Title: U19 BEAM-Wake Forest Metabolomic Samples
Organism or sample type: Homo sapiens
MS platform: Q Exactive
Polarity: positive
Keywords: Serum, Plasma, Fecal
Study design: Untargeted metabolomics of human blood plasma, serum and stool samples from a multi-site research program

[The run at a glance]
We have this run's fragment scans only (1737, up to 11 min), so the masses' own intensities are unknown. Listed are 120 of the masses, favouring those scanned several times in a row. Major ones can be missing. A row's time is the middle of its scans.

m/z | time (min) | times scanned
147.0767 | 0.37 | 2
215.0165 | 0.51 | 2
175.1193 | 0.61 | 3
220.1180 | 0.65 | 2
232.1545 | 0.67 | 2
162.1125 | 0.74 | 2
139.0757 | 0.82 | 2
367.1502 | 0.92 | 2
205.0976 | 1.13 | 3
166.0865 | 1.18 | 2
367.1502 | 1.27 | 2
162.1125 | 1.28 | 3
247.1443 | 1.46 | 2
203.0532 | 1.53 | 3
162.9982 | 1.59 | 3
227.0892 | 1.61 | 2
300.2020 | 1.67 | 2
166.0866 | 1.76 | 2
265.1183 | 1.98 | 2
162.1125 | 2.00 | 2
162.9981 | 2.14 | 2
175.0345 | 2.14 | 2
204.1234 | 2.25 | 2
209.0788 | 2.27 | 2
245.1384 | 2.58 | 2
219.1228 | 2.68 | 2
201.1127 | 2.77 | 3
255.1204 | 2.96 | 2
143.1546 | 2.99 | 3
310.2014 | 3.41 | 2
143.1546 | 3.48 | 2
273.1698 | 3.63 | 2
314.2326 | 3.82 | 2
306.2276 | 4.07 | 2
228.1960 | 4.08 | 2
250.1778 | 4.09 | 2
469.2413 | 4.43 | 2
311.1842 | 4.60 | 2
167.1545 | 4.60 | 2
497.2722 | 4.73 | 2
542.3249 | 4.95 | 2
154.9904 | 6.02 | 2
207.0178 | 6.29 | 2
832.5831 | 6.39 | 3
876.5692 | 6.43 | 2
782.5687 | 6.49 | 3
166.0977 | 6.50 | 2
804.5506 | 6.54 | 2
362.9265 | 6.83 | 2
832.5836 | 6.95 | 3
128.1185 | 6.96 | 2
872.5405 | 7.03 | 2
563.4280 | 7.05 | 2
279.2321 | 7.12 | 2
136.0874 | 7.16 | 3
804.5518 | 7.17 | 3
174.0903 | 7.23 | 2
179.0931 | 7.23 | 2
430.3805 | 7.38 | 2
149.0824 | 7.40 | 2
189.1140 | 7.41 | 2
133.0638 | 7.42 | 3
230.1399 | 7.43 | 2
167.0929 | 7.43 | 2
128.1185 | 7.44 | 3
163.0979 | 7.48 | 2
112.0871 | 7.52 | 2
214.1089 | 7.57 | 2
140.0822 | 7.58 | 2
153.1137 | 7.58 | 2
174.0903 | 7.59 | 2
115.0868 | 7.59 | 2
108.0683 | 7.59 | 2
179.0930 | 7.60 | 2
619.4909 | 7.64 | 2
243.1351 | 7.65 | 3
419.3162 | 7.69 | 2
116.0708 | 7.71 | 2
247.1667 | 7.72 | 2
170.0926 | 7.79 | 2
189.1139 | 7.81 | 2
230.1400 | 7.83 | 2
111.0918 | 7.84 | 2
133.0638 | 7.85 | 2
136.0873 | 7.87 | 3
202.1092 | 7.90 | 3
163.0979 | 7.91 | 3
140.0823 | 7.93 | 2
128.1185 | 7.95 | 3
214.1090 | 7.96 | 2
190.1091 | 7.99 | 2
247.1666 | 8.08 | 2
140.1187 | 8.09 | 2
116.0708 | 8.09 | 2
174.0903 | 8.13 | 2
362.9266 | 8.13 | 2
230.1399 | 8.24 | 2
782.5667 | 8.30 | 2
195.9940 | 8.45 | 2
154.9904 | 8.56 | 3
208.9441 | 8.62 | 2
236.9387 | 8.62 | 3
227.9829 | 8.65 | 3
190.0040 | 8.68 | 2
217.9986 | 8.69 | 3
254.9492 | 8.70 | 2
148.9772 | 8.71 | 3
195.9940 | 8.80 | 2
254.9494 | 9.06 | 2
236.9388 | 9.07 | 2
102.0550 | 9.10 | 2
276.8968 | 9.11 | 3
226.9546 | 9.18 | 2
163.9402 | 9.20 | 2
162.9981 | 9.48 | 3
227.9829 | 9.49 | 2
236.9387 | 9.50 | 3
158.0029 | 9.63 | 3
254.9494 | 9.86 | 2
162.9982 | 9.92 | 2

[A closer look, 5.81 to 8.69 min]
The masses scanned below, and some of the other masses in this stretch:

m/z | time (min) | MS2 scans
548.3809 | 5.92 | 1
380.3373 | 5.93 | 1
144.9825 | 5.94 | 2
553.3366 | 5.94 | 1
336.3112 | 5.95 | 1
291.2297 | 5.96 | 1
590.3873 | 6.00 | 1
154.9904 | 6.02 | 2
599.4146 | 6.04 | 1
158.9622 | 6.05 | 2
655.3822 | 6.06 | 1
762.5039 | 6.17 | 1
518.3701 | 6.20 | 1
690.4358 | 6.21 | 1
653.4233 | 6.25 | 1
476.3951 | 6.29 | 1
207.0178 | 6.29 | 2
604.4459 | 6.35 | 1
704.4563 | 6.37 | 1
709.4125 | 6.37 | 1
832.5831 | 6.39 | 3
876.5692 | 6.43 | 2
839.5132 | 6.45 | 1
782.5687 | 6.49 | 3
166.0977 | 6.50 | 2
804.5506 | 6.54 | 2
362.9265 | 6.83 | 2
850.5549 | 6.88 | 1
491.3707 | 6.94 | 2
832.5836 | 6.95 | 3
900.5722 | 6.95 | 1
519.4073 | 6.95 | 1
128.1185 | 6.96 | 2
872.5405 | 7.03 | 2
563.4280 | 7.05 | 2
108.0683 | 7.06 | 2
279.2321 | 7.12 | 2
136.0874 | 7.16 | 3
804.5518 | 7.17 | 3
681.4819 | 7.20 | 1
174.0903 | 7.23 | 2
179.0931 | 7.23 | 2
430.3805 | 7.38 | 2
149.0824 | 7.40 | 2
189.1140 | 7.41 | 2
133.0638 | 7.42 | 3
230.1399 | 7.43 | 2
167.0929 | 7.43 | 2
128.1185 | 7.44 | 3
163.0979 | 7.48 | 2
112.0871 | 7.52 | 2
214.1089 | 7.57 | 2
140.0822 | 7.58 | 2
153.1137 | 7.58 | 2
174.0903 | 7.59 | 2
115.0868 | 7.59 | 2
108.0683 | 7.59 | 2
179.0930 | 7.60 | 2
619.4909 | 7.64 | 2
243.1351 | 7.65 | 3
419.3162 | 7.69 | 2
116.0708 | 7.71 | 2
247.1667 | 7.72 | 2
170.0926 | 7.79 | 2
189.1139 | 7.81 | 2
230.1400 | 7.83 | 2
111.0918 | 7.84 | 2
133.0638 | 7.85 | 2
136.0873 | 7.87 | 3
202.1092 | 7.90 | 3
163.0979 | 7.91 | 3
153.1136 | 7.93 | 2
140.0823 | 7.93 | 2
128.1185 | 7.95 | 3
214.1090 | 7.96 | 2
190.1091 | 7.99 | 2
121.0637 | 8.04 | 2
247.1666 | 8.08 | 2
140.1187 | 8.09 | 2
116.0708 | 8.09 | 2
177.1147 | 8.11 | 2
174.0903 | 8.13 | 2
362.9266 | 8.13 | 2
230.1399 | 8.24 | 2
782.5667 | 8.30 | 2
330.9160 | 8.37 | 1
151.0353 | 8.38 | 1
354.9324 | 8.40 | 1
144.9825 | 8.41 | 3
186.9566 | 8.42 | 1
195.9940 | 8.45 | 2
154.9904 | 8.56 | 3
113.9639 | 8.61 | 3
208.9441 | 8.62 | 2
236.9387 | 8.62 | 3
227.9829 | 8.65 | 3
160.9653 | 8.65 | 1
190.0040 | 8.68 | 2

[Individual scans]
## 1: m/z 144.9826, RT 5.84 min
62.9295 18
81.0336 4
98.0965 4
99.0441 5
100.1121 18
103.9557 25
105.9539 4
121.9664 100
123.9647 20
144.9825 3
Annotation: Likely inorganic or metal-containing ion.

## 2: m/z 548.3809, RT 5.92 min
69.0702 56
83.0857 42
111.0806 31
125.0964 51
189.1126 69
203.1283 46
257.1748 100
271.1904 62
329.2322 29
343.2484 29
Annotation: C28H54NO9+; most likely C28H50O9 as [M+NH4]+. No structure assigned.
Peaks:
- m/z 69.0702 C5H9+
- m/z 83.0857 C6H11+
- m/z 111.0806 C7H11O+
- m/z 125.0964 C8H13O+
- m/z 189.1126 C9H17O4+
- m/z 203.1283 C10H19O4+
- m/z 257.1748 C14H25O4+
- m/z 271.1904 C15H27O4+
- m/z 329.2322 C18H33O5+
- m/z 343.2484 C19H35O5+

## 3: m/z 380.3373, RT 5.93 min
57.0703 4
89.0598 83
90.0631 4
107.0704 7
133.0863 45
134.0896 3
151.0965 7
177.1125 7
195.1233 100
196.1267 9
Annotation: Tentatively 3,6,9,12-Tetraoxatetracosan-1-ol, CCCCCCCCCCCCOCCOCCOCCOCCO or a related isomer (C20H42O5, [M+NH4]+). Likely class: Organooxygen compounds.
Peaks:
- m/z 107.0704 C4H11O3+
- m/z 151.0965 C6H15O4+
- m/z 195.1233 C8H19O5+ (loss of C12H27N)

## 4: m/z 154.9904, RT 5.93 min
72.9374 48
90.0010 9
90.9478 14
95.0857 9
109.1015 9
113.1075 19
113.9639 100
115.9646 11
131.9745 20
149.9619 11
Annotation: Likely inorganic or metal-containing ion.

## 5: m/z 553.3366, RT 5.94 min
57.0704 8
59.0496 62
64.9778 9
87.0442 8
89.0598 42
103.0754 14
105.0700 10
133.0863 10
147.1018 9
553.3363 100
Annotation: Appears at about the same time as scan 2, and the two masses fit one molecule, C28H50O9, as [M+NH4]+ there and [M+Na]+ here. So this ion is probably C28H50NaO9+.
Peaks:
- m/z 57.0704 C4H9+
- m/z 59.0496 C3H7O+
- m/z 87.0442 C4H7O2+
- m/z 89.0598 C4H9O2+
- m/z 103.0754 C5H11O2+
- m/z 105.0700 C8H9+
- m/z 133.0863 C6H13O3+
- m/z 147.1018 C7H15O3+
- m/z 553.3363 precursor

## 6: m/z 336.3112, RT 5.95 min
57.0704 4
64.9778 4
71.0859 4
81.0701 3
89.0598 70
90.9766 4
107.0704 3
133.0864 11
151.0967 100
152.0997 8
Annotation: [M+NH4]+ of C18H38O4; probably Triethylene Glycol Monododecyl Ether, CCCCCCCCCCCCOCCOCCOCCO or a near isomer. Likely class: Organooxygen compounds.
Peaks:
- m/z 57.0704 C4H9+
- m/z 151.0967 C6H15O4+ (loss of C12H27N)

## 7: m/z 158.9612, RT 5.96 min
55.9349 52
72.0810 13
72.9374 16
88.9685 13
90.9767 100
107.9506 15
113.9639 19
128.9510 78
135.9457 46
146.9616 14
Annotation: Likely inorganic or metal-containing ion.

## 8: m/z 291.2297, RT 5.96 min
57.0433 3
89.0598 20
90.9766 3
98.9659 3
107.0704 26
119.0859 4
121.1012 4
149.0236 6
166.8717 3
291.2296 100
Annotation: Composition C17H32NaO2+; not identified further. Another ion of the same compound would help confirm this.

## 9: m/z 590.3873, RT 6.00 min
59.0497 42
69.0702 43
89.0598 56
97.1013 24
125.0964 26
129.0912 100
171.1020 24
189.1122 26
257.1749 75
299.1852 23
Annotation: Small ions: 171.1020 C9H15O3+, 129.0912 C7H13O2+, 125.0964 C8H13O+, 97.1013 C7H13+, 89.0598 C4H9O2+, 69.0702 C5H9+, 59.0497 C3H7O+. Often a marker: 89.0598 (polyethylene glycol unit); isomers are possible.

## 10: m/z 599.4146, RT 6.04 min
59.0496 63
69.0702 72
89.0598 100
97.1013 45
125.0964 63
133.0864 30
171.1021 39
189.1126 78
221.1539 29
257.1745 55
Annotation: Best ion formula, uncertain: C33H59O9+.
Peaks:
- m/z 59.0496 C3H7O+
- m/z 69.0702 C5H9+
- m/z 97.1013 C7H13+
- m/z 125.0964 C8H13O+
- m/z 171.1021 C9H15O3+
- m/z 189.1126 C9H17O4+
- m/z 221.1539 C14H21O2+
- m/z 257.1745 C14H25O4+

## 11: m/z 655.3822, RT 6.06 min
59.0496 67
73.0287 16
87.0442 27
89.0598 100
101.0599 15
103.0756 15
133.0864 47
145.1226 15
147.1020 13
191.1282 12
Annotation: C33H60KO10+; most likely C33H60O10 as [M+K]+. No structure assigned. Another ion of the same compound would help confirm this.
Peaks:
- m/z 59.0496 C3H7O+
- m/z 73.0287 C3H5O2+
- m/z 87.0442 C4H7O2+
- m/z 89.0598 C4H9O2+
- m/z 101.0599 C5H9O2+
- m/z 103.0756 C5H11O2+
- m/z 133.0864 C6H13O3+
- m/z 145.1226 C8H17O2+
- m/z 147.1020 C7H15O3+
- m/z 191.1282 C9H19O4+

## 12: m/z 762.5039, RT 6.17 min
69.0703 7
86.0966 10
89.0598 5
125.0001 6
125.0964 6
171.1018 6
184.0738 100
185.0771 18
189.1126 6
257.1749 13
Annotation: Best ion formula, uncertain: C41H74NNaO8P+. This scan alone may not settle the call.
Peaks:
- m/z 69.0703 C5H9+
- m/z 86.0966 C5H12N+
- m/z 125.0964 C8H13O+
- m/z 171.1018 C9H15O3+
- m/z 189.1126 C9H17O4+
- m/z 257.1749 C14H25O4+

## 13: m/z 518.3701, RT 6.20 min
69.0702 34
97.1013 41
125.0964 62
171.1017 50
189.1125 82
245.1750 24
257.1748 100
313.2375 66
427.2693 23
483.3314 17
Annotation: Small ions: 171.1017 C9H15O3+, 125.0964 C8H13O+, 97.1013 C7H13+, 69.0702 C5H9+. Ranked ion formulas (unconfirmed): C27H52NO8+, score 0.30.

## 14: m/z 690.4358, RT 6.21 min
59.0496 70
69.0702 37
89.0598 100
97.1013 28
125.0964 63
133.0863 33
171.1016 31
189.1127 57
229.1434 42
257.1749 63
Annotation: Small ions: 171.1016 C9H15O3+, 133.0863 C6H13O3+, 125.0964 C8H13O+, 97.1013 C7H13+, 89.0598 C4H9O2+, 69.0702 C5H9+, 59.0496 C3H7O+. Often a marker: 133.0863 (polyethylene glycol unit), 89.0598 (polyethylene glycol unit); isomers are possible. Ranked ion formulas (unconfirmed): C35H65NO10P+, score 0.11.

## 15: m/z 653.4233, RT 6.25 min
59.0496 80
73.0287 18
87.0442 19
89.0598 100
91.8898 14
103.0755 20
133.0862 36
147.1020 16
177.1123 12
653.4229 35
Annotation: Small ions: 147.1020 C7H15O3+, 133.0862 C6H13O3+, 103.0755 C5H11O2+, 89.0598 C4H9O2+, 87.0442 C4H7O2+, 73.0287 C3H5O2+, 59.0496 C3H7O+. Often a marker: 133.0862 (polyethylene glycol unit), 89.0598 (polyethylene glycol unit); isomers are possible.

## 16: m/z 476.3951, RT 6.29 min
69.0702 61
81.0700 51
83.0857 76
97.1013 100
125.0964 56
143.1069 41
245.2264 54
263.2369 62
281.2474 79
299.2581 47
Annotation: Ranked ion formulas (unconfirmed): C26H54NO6+, score 0.68. Top candidate: [M+NH4]+ of C26H50O6. Under C26H54NO6+: fragments: 299.2581 C18H35O3+, 245.2264 C18H29+, 143.1069 C8H15O2+, 125.0964 C8H13O+, 97.1013 C7H13+, 83.0857 C6H11+, 81.0700 C6H9+, 69.0702 C5H9+.

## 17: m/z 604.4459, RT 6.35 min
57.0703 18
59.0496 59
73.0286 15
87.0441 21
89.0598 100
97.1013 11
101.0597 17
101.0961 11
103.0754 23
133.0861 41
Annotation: Small ions: 133.0861 C6H13O3+, 103.0754 C5H11O2+, 101.0961 C6H13O+, 101.0597 C5H9O2+, 97.1013 C7H13+, 89.0598 C4H9O2+, 87.0441 C4H7O2+, 73.0286 C3H5O2+, 59.0496 C3H7O+, 57.0703 C4H9+. Often a marker: 133.0861 (polyethylene glycol unit), 89.0598 (polyethylene glycol unit); isomers are possible.

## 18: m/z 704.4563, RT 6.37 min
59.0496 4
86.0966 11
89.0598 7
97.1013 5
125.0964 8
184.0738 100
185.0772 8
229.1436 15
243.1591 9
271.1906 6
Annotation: Small ions: 125.0964 C8H13O+, 97.1013 C7H13+, 89.0598 C4H9O2+, 86.0966 C5H12N+. Ranked ion formulas (unconfirmed): C34H67NNaO12+, score 0.13.

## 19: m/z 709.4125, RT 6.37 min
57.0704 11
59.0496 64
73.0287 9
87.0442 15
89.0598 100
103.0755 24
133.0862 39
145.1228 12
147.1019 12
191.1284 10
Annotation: Small ions: 147.1019 C7H15O3+, 145.1228 C8H17O2+, 133.0862 C6H13O3+, 103.0755 C5H11O2+, 89.0598 C4H9O2+, 87.0442 C4H7O2+, 73.0287 C3H5O2+, 59.0496 C3H7O+, 57.0704 C4H9+. Often a marker: 133.0862 (polyethylene glycol unit), 89.0598 (polyethylene glycol unit); isomers are possible. Ranked ion formulas (unconfirmed): C33H61N2O14+, score 0.31.

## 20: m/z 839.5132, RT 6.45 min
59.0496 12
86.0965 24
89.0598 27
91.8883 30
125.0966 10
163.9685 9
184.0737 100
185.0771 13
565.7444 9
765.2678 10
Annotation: Small ions: 125.0966 C8H13O+, 89.0598 C4H9O2+, 86.0965 C5H12N+, 59.0496 C3H7O+. Often a marker: 89.0598 (polyethylene glycol unit); isomers are possible.

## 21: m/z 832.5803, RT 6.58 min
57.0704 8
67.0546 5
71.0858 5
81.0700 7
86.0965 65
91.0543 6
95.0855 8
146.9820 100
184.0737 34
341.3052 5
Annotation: A weak lead: PC 38:4, C46H84NO8P, [M+Na]+.
Peaks:
- m/z 57.0704 C4H9+
- m/z 67.0546 C5H7+
- m/z 71.0858 C5H11+
- m/z 81.0700 C6H9+
- m/z 86.0965 C5H12N+
- m/z 91.0543 C7H7+
- m/z 95.0855 C7H11+
- m/z 146.9820 C2H5NaO4P+
- m/z 341.3052 C21H41O3+

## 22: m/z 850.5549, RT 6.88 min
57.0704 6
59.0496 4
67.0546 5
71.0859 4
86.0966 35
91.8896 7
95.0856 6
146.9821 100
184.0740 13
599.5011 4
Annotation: Small ions: 95.0856 C7H11+, 86.0966 C5H12N+, 67.0546 C5H7+, 57.0704 C4H9+.

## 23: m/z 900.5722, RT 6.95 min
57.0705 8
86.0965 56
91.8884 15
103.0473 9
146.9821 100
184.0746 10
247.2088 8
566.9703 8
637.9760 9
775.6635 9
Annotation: Best ion formula, uncertain: C49H84NNaO10P+. Another ion of the same compound would help confirm this.
Peaks:
- m/z 57.0705 C4H9+
- m/z 86.0965 C5H12N+
- m/z 146.9821 C2H5NaO4P+

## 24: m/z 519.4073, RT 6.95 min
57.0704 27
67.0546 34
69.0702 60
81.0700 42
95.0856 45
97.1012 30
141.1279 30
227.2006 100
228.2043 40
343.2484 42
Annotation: Small ions: 141.1279 C9H17O+, 97.1012 C7H13+, 95.0856 C7H11+, 81.0700 C6H9+, 69.0702 C5H9+, 67.0546 C5H7+, 57.0704 C4H9+. Ranked ion formulas (unconfirmed): C29H59O5S+, score 0.14.

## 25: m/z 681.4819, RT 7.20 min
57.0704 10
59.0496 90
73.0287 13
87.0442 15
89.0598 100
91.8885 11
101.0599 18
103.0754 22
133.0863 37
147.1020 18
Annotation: Small ions: 147.1020 C7H15O3+, 133.0863 C6H13O3+, 103.0754 C5H11O2+, 101.0599 C5H9O2+, 89.0598 C4H9O2+, 87.0442 C4H7O2+, 73.0287 C3H5O2+, 59.0496 C3H7O+, 57.0704 C4H9+. Often a marker: 133.0863 (polyethylene glycol unit), 89.0598 (polyethylene glycol unit); isomers are possible.

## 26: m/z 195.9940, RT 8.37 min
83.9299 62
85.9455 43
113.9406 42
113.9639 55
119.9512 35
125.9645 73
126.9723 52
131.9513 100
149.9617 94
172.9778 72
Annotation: Likely inorganic or metal-containing ion.

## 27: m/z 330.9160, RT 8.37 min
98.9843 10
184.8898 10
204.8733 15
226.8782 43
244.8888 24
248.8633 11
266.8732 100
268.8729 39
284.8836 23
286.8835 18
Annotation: Likely inorganic or metal-containing ion.

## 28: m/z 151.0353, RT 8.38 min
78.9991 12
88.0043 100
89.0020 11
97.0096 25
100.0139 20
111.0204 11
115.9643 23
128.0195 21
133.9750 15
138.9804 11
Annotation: Reads as magnesium adduct ion (MgC5H7N2O2+). This scan alone may not settle the call.

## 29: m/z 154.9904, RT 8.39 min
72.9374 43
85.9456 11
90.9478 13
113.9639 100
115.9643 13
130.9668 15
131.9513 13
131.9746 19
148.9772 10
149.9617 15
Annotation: Likely inorganic or metal-containing ion.

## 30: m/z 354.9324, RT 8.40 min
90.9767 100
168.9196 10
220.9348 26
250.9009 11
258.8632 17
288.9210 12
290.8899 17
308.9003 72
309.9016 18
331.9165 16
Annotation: Likely inorganic or metal-containing ion.

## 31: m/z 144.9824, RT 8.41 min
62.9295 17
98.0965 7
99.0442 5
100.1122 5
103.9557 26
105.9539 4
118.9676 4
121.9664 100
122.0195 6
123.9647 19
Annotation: Likely inorganic or metal-containing ion.

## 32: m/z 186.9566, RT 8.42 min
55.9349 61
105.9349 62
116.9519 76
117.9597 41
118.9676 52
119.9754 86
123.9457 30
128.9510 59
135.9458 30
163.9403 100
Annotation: Likely inorganic or metal-containing ion.

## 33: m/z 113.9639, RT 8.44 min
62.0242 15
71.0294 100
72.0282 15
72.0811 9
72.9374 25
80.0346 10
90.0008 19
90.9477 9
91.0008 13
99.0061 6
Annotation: Reads as iron adduct ion (FeC2H4NO+). This scan alone may not settle the call.

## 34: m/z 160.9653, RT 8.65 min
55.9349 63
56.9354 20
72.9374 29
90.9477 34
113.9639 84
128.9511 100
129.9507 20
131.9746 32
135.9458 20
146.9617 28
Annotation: Reads as iron adduct ion (FeC3H4N3Na+).

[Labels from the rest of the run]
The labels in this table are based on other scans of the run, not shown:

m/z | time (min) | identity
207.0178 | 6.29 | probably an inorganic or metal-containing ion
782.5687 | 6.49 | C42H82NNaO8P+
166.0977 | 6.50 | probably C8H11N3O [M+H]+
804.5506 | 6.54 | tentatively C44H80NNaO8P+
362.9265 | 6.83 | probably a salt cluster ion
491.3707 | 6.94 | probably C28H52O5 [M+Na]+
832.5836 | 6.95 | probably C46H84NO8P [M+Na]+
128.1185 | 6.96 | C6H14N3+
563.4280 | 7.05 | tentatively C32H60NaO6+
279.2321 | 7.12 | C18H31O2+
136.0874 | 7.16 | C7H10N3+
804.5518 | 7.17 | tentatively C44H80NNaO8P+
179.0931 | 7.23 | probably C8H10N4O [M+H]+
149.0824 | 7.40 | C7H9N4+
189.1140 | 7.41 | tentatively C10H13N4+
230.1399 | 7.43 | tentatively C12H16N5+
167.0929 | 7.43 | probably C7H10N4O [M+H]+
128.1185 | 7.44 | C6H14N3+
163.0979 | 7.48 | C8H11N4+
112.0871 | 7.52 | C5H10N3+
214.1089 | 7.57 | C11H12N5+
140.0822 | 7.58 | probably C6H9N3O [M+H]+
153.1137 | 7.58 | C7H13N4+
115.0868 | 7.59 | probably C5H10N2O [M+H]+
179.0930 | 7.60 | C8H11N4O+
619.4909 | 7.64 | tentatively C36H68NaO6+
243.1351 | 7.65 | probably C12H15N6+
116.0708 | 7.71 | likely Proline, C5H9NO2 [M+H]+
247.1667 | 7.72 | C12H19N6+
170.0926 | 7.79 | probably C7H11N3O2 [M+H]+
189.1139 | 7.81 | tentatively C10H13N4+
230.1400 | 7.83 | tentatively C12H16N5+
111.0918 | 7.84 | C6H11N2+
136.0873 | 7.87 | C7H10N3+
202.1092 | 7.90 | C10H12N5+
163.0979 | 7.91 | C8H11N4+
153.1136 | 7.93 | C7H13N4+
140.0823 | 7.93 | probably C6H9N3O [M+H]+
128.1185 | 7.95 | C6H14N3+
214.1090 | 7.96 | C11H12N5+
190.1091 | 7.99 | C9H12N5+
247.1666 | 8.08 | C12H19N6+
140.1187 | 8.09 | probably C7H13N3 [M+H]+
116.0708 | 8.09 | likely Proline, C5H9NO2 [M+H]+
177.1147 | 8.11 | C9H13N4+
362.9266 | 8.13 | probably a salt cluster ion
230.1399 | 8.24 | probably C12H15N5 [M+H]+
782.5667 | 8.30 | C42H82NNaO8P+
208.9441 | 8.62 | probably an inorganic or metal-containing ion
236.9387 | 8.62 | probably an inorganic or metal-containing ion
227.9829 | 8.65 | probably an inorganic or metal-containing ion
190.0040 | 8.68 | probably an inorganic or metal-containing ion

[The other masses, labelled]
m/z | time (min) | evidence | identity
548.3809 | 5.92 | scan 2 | probably C28H50O9 [M+NH4]+
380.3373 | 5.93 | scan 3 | tentatively 3,6,9,12-Tetraoxatetracosan-1-ol or an isomer, C20H42O5 [M+NH4]+, usually a lab contaminant
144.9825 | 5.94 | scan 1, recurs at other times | probably an inorganic or metal-containing ion (perhaps background, or a peak's tail)
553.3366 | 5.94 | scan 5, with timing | probably [M+Na]+ of the molecule that gives 548.3809 (C28H50O9)
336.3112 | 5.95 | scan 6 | likely Triethylene Glycol Monododecyl Ether or an isomer, C18H38O4 [M+NH4]+, usually a lab contaminant
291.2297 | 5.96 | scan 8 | probably C17H32NaO2+
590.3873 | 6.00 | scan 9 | unlabelled
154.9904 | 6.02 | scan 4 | probably an inorganic or metal-containing ion
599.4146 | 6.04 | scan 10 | tentatively C33H59O9+
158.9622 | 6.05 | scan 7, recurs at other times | probably an inorganic or metal-containing ion (perhaps background, or a peak's tail)
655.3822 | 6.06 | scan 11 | probably C33H60O10 [M+K]+
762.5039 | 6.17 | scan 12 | tentatively C41H74NNaO8P+
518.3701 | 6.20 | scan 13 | unlabelled
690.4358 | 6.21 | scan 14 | unlabelled
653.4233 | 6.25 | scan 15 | unlabelled
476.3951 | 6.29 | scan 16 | unlabelled
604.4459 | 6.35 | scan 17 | unlabelled
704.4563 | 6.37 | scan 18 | unlabelled
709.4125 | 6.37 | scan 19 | unlabelled
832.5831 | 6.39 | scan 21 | tentatively PC 38:4, C46H84NO8P [M+Na]+
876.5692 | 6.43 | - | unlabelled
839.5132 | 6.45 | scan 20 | unlabelled
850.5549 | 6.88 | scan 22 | unlabelled
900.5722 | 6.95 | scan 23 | tentatively C49H84NNaO10P+
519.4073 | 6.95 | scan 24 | unlabelled
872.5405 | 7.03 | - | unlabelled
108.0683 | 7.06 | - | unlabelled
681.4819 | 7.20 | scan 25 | unlabelled
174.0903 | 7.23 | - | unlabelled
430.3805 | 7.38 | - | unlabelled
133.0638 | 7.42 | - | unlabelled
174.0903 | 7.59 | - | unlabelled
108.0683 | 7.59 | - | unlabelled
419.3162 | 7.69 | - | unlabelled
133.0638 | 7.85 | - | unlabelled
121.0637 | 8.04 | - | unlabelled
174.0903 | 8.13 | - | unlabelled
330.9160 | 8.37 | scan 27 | probably an inorganic or metal-containing ion
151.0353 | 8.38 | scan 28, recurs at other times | probably a magnesium adduct ion (perhaps background, or a peak's tail)
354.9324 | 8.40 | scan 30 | probably an inorganic or metal-containing ion
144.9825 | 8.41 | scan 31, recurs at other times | probably an inorganic or metal-containing ion (perhaps background, or a peak's tail)
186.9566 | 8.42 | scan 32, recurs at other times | probably an inorganic or metal-containing ion (perhaps background, or a peak's tail)
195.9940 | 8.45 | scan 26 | probably an inorganic or metal-containing ion
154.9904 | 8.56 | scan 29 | probably an inorganic or metal-containing ion
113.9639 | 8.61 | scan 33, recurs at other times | probably an iron adduct ion (perhaps background, or a peak's tail)
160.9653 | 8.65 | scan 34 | probably an iron adduct ion

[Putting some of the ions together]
- At 5.92 min, 2 masses probably come from one molecule, C28H50O9: 548.3809 [M+NH4]+ and 553.3366 [M+Na]+.